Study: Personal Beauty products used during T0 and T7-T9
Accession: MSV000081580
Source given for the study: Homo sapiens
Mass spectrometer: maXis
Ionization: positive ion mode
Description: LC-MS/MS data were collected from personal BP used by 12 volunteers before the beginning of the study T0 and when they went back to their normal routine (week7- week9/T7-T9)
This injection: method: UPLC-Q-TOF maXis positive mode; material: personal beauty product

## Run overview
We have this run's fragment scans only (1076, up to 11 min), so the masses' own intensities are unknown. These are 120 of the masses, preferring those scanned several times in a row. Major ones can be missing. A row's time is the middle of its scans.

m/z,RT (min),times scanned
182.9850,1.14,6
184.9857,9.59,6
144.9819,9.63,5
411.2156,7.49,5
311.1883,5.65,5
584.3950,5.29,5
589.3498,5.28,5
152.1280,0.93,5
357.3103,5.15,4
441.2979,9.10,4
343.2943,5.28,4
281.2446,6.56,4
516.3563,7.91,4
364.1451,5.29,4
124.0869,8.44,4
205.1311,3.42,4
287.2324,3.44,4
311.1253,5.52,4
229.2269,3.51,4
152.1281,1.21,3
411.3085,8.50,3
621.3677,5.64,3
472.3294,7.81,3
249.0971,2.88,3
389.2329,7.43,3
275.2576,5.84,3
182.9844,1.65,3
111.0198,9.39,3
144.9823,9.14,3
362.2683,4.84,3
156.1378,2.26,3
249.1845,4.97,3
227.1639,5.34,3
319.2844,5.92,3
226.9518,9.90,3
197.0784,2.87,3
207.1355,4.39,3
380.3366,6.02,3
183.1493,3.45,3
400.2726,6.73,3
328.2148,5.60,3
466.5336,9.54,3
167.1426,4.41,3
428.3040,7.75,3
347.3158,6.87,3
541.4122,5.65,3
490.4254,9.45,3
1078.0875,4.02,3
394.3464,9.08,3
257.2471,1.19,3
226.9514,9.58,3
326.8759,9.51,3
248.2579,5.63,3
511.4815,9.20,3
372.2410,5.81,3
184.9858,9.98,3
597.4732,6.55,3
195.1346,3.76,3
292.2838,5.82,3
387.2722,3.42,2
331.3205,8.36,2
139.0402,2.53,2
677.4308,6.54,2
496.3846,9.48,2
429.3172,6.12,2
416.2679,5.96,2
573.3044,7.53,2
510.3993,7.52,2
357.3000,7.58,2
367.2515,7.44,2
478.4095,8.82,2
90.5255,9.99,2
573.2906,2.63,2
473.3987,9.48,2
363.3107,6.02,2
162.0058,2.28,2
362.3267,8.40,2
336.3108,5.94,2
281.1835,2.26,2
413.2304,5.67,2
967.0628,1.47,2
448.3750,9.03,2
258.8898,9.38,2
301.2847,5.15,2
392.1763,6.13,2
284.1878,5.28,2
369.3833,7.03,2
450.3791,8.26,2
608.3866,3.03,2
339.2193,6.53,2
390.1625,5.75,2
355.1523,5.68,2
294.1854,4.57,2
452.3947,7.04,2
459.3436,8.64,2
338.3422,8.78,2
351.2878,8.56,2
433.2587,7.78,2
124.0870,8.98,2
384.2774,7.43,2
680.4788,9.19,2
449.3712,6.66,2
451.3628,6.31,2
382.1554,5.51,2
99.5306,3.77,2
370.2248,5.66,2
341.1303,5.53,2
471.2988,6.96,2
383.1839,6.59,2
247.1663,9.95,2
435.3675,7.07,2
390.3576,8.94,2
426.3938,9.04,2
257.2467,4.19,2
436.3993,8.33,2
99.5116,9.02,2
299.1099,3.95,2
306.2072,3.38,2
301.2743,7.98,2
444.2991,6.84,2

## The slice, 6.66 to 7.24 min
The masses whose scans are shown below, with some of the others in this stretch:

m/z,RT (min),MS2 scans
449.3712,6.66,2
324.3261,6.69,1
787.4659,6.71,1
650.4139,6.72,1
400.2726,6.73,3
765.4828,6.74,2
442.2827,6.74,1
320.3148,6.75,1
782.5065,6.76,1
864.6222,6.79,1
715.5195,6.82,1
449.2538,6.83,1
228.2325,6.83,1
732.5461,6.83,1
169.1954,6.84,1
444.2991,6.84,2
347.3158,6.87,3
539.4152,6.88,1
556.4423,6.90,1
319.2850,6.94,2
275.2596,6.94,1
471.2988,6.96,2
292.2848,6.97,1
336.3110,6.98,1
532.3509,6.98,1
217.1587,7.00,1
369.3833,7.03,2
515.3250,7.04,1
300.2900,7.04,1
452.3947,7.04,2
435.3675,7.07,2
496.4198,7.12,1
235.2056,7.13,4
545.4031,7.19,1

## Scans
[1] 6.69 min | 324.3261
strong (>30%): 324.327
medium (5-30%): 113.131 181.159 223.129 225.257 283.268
Best ion formula, uncertain: C21H42NO+.

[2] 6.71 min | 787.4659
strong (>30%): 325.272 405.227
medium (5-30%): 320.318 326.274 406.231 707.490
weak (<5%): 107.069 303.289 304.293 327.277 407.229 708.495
Best ion formula, uncertain: C36H76NaO12S2+. Class: Organic sulfuric acids and derivatives.
Peak formulas, by exact mass:
- m/z 707.490 C35H72NaO12+ loss of CH4S2

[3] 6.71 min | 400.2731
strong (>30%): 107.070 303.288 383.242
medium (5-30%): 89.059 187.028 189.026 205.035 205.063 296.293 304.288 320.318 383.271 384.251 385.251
Ion C18H42NO6S+, likely [M+NH4]+ of C18H38O6S; structure open. Class: Organic sulfuric acids and derivatives.
Peak formulas, by exact mass:
- m/z 303.288 C18H39O3+ loss of H3NO3S
- m/z 187.028 C4H11O6S+
- m/z 107.070 C4H11O3+
- m/z 89.059 C4H9O2+
Possible structures for C18H38O6S [M+NH4]+ (probability):
- 2-(2-tetradecoxyethoxy)ethyl hydrogen sulfate, CCCCCCCCCCCCCCOCCOCCOS(=O)(=O)O 51%
- not listed 49%

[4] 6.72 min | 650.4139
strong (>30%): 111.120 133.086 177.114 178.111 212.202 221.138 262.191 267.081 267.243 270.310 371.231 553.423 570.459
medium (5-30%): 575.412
Losses from the precursor: SO3 to 570.459.

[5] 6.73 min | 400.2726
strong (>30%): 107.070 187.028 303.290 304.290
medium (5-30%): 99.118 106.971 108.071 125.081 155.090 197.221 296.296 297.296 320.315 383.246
Ion C18H42NO6S+, likely [M+NH4]+ of C18H38O6S; structure open. Class: Organic sulfuric acids and derivatives.
Peak formulas, by exact mass:
- m/z 383.246 C18H39O6S+ loss of NH3
- m/z 303.290 C18H39O3+ loss of H3NO3S
- m/z 187.028 C4H11O6S+
- m/z 155.090 C9H15S+
- m/z 107.070 C4H11O3+
- m/z 99.118 C7H15+
Possible structures for C18H38O6S [M+NH4]+ (probability):
- 2-(2-tetradecoxyethoxy)ethyl hydrogen sulfate, CCCCCCCCCCCCCCOCCOCCOS(=O)(=O)O 51%
- not listed 49%

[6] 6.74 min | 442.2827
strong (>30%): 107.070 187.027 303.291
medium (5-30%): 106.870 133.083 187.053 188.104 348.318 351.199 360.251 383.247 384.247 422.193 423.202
Fragments with one fitting formula: 107.070 C4H11O3+.

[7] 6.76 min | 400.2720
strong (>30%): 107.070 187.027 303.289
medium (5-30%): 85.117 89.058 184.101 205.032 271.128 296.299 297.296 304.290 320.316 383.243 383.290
Ion C18H42NO6S+, likely [M+NH4]+ of C18H38O6S; structure open. Class: Organic sulfuric acids and derivatives.
Peak formulas, by exact mass:
- m/z 383.243 C18H39O6S+ loss of NH3
- m/z 303.289 C18H39O3+ loss of H3NO3S
- m/z 187.027 C4H11O6S+
- m/z 107.070 C4H11O3+
Possible structures for C18H38O6S [M+NH4]+ (probability):
- 2-(2-tetradecoxyethoxy)ethyl hydrogen sulfate, CCCCCCCCCCCCCCOCCOCCOS(=O)(=O)O 51%
- not listed 49%

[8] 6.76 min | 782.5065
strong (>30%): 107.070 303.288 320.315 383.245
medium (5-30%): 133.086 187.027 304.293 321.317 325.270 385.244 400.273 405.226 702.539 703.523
Comes out with scan 3, and the two masses fit one molecule, C18H38O6S, as [M+NH4]+ there and [2M+NH4]+ here. So this ion is probably C36H80NO12S2+.
Peak formulas, by exact mass:
- m/z 400.273 C22H42NOS2+
- m/z 303.288 C18H39O3+
- m/z 187.027 C4H11O6S+
- m/z 133.086 C6H13O3+
- m/z 107.070 C4H11O3+

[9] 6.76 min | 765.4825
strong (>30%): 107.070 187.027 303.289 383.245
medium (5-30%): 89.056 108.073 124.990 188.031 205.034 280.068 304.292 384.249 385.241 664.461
Comes out with scan 3, and together they fit one molecule, C18H38O6S, as [M+NH4]+ there and [2M+H]+ here. So this ion is probably C36H77O12S2+.
Peak formulas, by exact mass:
- m/z 303.289 C18H39O3+
- m/z 187.027 C4H11O6S+
- m/z 124.990 C2H5O4S+
- m/z 107.070 C4H11O3+

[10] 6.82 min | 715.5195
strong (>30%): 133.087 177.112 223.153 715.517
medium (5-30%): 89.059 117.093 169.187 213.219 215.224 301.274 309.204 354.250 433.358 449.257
Ion C36H75O13+, likely [M+H]+ of C36H74O13; structure open.

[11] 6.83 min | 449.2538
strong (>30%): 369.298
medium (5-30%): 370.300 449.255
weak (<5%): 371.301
Ion C20H42NaO7S+, likely [M+Na]+ of C20H42O7S; structure open. This ion alone may not settle the call.
Peak formulas, by exact mass:
- m/z 449.255 precursor
- m/z 369.298 C20H42NaO4+ loss of SO3

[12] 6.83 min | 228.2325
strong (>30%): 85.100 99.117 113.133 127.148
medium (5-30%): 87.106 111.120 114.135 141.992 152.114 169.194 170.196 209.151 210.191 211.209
Composition C14H30NO+; not identified further. A better scan would help confirm this.
Peak formulas, by exact mass:
- m/z 169.194 C12H25+ loss of C2H5NO
- m/z 127.148 C9H19+ loss of C5H11NO
- m/z 113.133 C8H17+ loss of C6H13NO
- m/z 99.117 C7H15+ loss of C7H15NO
- m/z 85.100 C6H13+ loss of C8H17NO

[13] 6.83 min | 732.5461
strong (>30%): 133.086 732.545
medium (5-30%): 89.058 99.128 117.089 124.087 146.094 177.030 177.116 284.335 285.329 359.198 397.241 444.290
Appears at about the same time as scan 10, and together they fit one molecule, C36H74O13, as [M+H]+ there and [M+NH4]+ here. That would make the ion C36H78NO13+.

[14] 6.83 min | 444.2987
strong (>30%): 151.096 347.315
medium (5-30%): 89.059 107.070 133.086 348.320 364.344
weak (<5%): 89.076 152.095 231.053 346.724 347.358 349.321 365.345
Elutes with scan 11, and together they fit one molecule, C20H42O7S, as [M+Na]+ there and [M+NH4]+ here. That would make the ion C20H46NO7S+.
Peak formulas, by exact mass:
- m/z 347.315 C20H43O4+ loss of H3NO3S
- m/z 151.096 C6H15O4+
- m/z 133.086 C6H13O3+
- m/z 107.070 C4H11O3+
- m/z 89.059 C4H9O2+
Possible structures for C20H42O7S [M+NH4]+ (probability):
- 2-[2-(2-tetradecoxyethoxy)ethoxy]ethyl hydrogen sulfate, CCCCCCCCCCCCCCOCCOCCOCCOS(=O)(=O)O 50%
- not listed 50%

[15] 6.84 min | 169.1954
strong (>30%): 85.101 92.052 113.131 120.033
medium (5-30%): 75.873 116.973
Composition C12H25+; not identified further.
Peak formulas, by exact mass:
- m/z 113.131 C8H17+ loss of C4H8
- m/z 85.101 C6H13+ loss of C6H12

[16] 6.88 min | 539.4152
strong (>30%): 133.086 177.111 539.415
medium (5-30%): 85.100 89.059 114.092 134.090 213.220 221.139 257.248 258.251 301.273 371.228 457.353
[M+H]+ of C28H58O9; a weak lead is Octaethylene glycol monododecyl ether, CCCCCCCCCCCCOCCOCCOCCOCCOCCOCCOCCOCCO or something close to it. Class: Organooxygen compounds.
Peak formulas, by exact mass:
- m/z 539.415 precursor
- m/z 457.353 C26H49O6+
- m/z 371.228 C16H35O9+ loss of C12H24
- m/z 301.273 C18H37O3+
- m/z 257.248 C16H33O2+
- m/z 221.139 C10H21O5+
- m/z 213.220 C14H29O+
- m/z 177.111 C8H17O4+
- m/z 133.086 C6H13O3+
- m/z 89.059 C4H9O2+
- m/z 85.100 C6H13+
Possible structures for C28H58O9 [M+H]+ (probability):
- Octaethylene glycol monododecyl ether, CCCCCCCCCCCCOCCOCCOCCOCCOCCOCCOCCOCCO 46%
- not listed 54%

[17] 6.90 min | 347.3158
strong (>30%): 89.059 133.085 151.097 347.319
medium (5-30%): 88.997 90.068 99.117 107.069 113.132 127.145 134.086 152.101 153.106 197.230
[M+H]+ of C20H42O4; a weak lead is 2-[2-(2-tetradecoxyethoxy)ethoxy]ethanol, CCCCCCCCCCCCCCOCCOCCOCCO or something close to it. Class: Organooxygen compounds.
Peak formulas, by exact mass:
- m/z 347.319 precursor
- m/z 151.097 C6H15O4+ loss of C14H28
- m/z 113.132 C8H17+
- m/z 107.069 C4H11O3+
- m/z 99.117 C7H15+

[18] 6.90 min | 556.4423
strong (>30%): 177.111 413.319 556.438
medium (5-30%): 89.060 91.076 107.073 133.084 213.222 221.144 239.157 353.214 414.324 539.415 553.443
Comes out with scan 16, and the two masses fit one molecule, C28H58O9, as [M+H]+ there and [M+NH4]+ here. That would make the ion C28H62NO9+.

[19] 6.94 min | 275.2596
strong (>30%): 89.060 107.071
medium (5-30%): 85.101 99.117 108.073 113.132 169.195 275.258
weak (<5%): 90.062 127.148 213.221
[M+H]+ of C16H34O3; a weak lead is 2-(2-dodecoxyethoxy)ethanol, CCCCCCCCCCCCOCCOCCO or something close to it. Class: Organooxygen compounds.
Peak formulas, by exact mass:
- m/z 275.258 precursor
- m/z 169.195 C12H25+ loss of C4H10O3
- m/z 113.132 C8H17+ loss of C8H18O3
- m/z 107.071 C4H11O3+ loss of C12H24
- m/z 99.117 C7H15+ loss of C9H20O3
- m/z 85.101 C6H13+ loss of C10H22O3
Possible structures for C16H34O3 [M+H]+ (probability):
- 2-(2-dodecoxyethoxy)ethanol, CCCCCCCCCCCCOCCOCCO 43%
- not listed 57%

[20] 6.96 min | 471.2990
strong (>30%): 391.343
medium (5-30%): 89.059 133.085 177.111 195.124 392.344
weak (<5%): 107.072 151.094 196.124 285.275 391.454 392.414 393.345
[M+H]+ of C22H46O8S; a weak lead is CCCCCCCCCCCCCCOCCOCCOCCOCCOS(=O)(=O)O or something close to it. Class: Organic sulfuric acids and derivatives.
Peak formulas, by exact mass:
- m/z 391.343 C22H47O5+ loss of SO3
- m/z 195.124 C8H19O5+
- m/z 177.111 C8H17O4+
- m/z 133.085 C6H13O3+
- m/z 89.059 C4H9O2+

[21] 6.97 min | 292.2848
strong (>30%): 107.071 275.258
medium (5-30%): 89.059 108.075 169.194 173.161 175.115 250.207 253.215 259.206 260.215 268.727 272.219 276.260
Elutes with scan 19, and together they fit one molecule, C16H34O3, as [M+H]+ there and [M+NH4]+ here. The ion is then C16H38NO3+.
Peak formulas, by exact mass:
- m/z 275.258 C16H35O3+ loss of NH3
- m/z 107.071 C4H11O3+ loss of C12H27N

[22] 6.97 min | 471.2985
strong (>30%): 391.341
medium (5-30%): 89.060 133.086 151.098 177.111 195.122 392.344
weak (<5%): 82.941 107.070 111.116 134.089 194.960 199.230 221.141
[M+H]+ of C22H46O8S; a weak lead is CCCCCCCCCCCCCCOCCOCCOCCOCCOS(=O)(=O)O or something close to it. Class: Organic sulfuric acids and derivatives. A better scan would help confirm this.
Peak formulas, by exact mass:
- m/z 391.341 C22H47O5+ loss of SO3
- m/z 195.122 C8H19O5+
- m/z 177.111 C8H17O4+
- m/z 133.086 C6H13O3+
- m/z 89.060 C4H9O2+

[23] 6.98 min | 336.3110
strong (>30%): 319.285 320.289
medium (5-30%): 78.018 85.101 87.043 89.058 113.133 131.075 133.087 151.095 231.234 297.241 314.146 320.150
Composition C18H42NO4+; not identified further. This ion alone may not settle the call.

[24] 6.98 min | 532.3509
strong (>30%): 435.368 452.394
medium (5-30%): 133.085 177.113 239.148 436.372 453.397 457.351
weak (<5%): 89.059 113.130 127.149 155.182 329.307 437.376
[M+NH4]+ of C24H50O9S; a weak lead is CCCCCCCCCCCCCCOCCOCCOCCOCCOCCOS(=O)(=O)O or something close to it.
Peak formulas, by exact mass:
- m/z 435.368 C24H51O6+ loss of H3NO3S
- m/z 177.113 C8H17O4+
- m/z 133.085 C6H13O3+
- m/z 89.059 C4H9O2+

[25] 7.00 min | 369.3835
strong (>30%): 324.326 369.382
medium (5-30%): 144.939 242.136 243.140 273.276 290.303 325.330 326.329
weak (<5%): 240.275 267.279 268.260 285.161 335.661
Best ion formula, uncertain: C23H49N2O+. A better scan would help confirm this.
Peak formulas, by exact mass:
- m/z 369.382 precursor
- m/z 324.326 C21H42NO+ loss of C2H7N
- m/z 267.279 C17H35N2+ loss of C6H14O
Possible structures for C23H48N2O [M+H]+ (probability):
- Stearamidopropyl dimethylamine, CCCCCCCCCCCCCCCCCC(=O)NCCCN(C)C 22%
- N-[3-(dimethylamino)propyl]-16-methylheptadecanamide, CC(C)CCCCCCCCCCCCCCC(=O)NCCCN(C)C 11%
- not listed 67%

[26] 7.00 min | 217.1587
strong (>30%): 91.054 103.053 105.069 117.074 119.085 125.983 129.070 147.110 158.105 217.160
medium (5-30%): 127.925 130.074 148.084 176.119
Ion C15H21O+, likely [M+H]+ of C15H20O; structure open.
Peak formulas, by exact mass:
- m/z 217.160 precursor
- m/z 129.070 C10H9+ loss of C5H12O
- m/z 119.085 C9H11+ loss of C6H10O
- m/z 105.069 C8H9+ loss of C7H12O
- m/z 103.053 C8H7+ loss of C7H14O
- m/z 91.054 C7H7+ loss of C8H14O
Possible structures for C15H20O [M+H]+ (probability):
- alpha-hexylcinnamaldehyde, CCCCCCC(C=O)=Cc1ccccc1 39%
- pentadec-3-en-5,7-diyn-2-one, CCCCCCCC#CC#CC=CC(C)=O 4%
- not listed 57%

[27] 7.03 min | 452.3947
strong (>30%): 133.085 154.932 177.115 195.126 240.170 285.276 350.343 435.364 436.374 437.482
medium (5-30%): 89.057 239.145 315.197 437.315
Best ion formula, uncertain: C24H54NO6+.

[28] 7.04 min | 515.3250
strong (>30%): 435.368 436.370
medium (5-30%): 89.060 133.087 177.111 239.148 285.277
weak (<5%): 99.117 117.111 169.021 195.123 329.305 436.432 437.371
Comes out with scan 24, and together they fit one molecule, C24H50O9S, as [M+NH4]+ there and [M+H]+ here. [M+H]+ of C24H50O9S; a weak lead is CCCCCCCCCCCCCCOCCOCCOCCOCCOCCOS(=O)(=O)O or something close to it. Class: Organic sulfuric acids and derivatives.
Peak formulas, by exact mass:
- m/z 435.368 C24H51O6+ loss of SO3
- m/z 285.277 C18H37O2+
- m/z 177.111 C8H17O4+
- m/z 133.087 C6H13O3+
- m/z 89.060 C4H9O2+

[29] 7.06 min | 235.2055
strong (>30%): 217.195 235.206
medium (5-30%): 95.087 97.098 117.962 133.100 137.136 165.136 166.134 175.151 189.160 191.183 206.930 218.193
Composition C16H27O+; not identified further.

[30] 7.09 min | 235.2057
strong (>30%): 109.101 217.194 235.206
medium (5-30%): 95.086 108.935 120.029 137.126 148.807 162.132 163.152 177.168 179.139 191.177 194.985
Best ion formula, uncertain: C16H27O+.

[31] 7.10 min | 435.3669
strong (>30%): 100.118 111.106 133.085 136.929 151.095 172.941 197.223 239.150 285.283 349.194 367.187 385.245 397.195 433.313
Best ion formula, uncertain: C24H51O6+. A better scan would help confirm this. Much of the strong signal is not assigned to this ion.

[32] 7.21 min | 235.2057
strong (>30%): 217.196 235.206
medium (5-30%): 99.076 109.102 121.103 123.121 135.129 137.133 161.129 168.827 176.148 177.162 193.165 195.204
Best ion formula, uncertain: C16H27O+.

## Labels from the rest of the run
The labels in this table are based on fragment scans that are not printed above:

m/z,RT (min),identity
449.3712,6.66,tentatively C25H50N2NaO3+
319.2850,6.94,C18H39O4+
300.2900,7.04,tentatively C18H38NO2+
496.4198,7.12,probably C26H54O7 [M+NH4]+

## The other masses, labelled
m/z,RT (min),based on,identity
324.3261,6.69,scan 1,tentatively C21H42NO+
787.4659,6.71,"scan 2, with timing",probably [2M+Na]+ of the molecule that gives 400.2726 (C18H38O6S)
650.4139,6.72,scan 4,not assigned
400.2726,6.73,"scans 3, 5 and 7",probably C18H38O6S [M+NH4]+
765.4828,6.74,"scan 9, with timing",probably [2M+H]+ of the molecule that gives 400.2726 (C18H38O6S)
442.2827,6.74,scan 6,not assigned
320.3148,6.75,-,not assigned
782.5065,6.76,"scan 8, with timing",probably [2M+NH4]+ of the molecule that gives 400.2726 (C18H38O6S)
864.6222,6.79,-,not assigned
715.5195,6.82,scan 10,probably C36H74O13 [M+H]+
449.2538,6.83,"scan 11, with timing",probably [M+Na]+ of the molecule that gives 444.2991 (C20H42O7S)
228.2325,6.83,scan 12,probably C14H30NO+
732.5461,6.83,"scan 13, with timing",probably [M+NH4]+ of the molecule that gives 715.5195 (C36H74O13)
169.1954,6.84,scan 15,C12H25+
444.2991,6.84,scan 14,probably C20H42O7S [M+NH4]+
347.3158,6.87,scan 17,"tentatively 2-[2-(2-tetradecoxyethoxy)ethoxy]ethanol or an isomer, C20H42O4 [M+H]+, usually a lab contaminant"
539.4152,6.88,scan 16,"tentatively Octaethylene glycol monododecyl ether or an isomer, C28H58O9 [M+H]+, usually a lab contaminant"
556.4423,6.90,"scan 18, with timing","probably [M+NH4]+ of the molecule that gives 539.4152 (tentatively Octaethylene glycol monododecyl ether or an isomer), usually a lab contaminant"
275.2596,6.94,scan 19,"tentatively 2-(2-dodecoxyethoxy)ethanol or an isomer, C16H34O3 [M+H]+, usually a lab contaminant"
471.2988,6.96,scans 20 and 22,"tentatively CCCCCCCCCCCCCCOCCOCCOCCOCCOS(=O)(=O)O or an isomer, C22H46O8S [M+H]+, usually a lab contaminant"
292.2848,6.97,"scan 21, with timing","probably [M+NH4]+ of the molecule that gives 275.2596 (tentatively 2-(2-dodecoxyethoxy)ethanol or an isomer), usually a lab contaminant"
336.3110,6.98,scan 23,probably C18H42NO4+
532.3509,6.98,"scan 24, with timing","probably [M+NH4]+ of the molecule that gives 515.3250 (tentatively CCCCCCCCCCCCCCOCCOCCOCCOCCOCCOS(=O)(=O)O or an isomer), usually a lab contaminant"
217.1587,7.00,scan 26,probably C15H20O [M+H]+
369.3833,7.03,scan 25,tentatively C23H49N2O+
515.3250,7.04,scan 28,"tentatively CCCCCCCCCCCCCCOCCOCCOCCOCCOCCOS(=O)(=O)O or an isomer, C24H50O9S [M+H]+, usually a lab contaminant"
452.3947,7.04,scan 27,tentatively C24H54NO6+
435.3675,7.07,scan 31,tentatively C24H51O6+ (the spectrum may be mixed)
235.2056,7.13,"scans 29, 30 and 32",probably C16H27O+
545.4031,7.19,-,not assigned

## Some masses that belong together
- At 6.73 min, 4 masses probably come from one molecule, C18H38O6S: 400.2726 [M+NH4]+, 765.4828 [2M+H]+, 787.4659 [2M+Na]+ and 782.5065 [2M+NH4]+.
- At 6.82 min, 2 masses probably come from one molecule, C36H74O13: 715.5195 [M+H]+ and 732.5461 [M+NH4]+.
- At 6.84 min, 2 masses probably come from one molecule, C20H42O7S: 444.2991 [M+NH4]+ and 449.2538 [M+Na]+.
- At 6.88 min, 2 masses probably come from one molecule, tentatively Octaethylene glycol monododecyl ether or an isomer (C28H58O9), usually a lab contaminant: 539.4152 [M+H]+ and 556.4423 [M+NH4]+.
- At 6.94 min, 2 masses probably come from one molecule, tentatively 2-(2-dodecoxyethoxy)ethanol or an isomer (C16H34O3), usually a lab contaminant: 275.2596 [M+H]+ and 292.2848 [M+NH4]+.
- At 7.04 min, 2 masses probably come from one molecule, tentatively CCCCCCCCCCCCCCOCCOCCOCCOCCOCCOS(=O)(=O)O or an isomer (C24H50O9S), usually a lab contaminant: 515.3250 [M+H]+ and 532.3509 [M+NH4]+.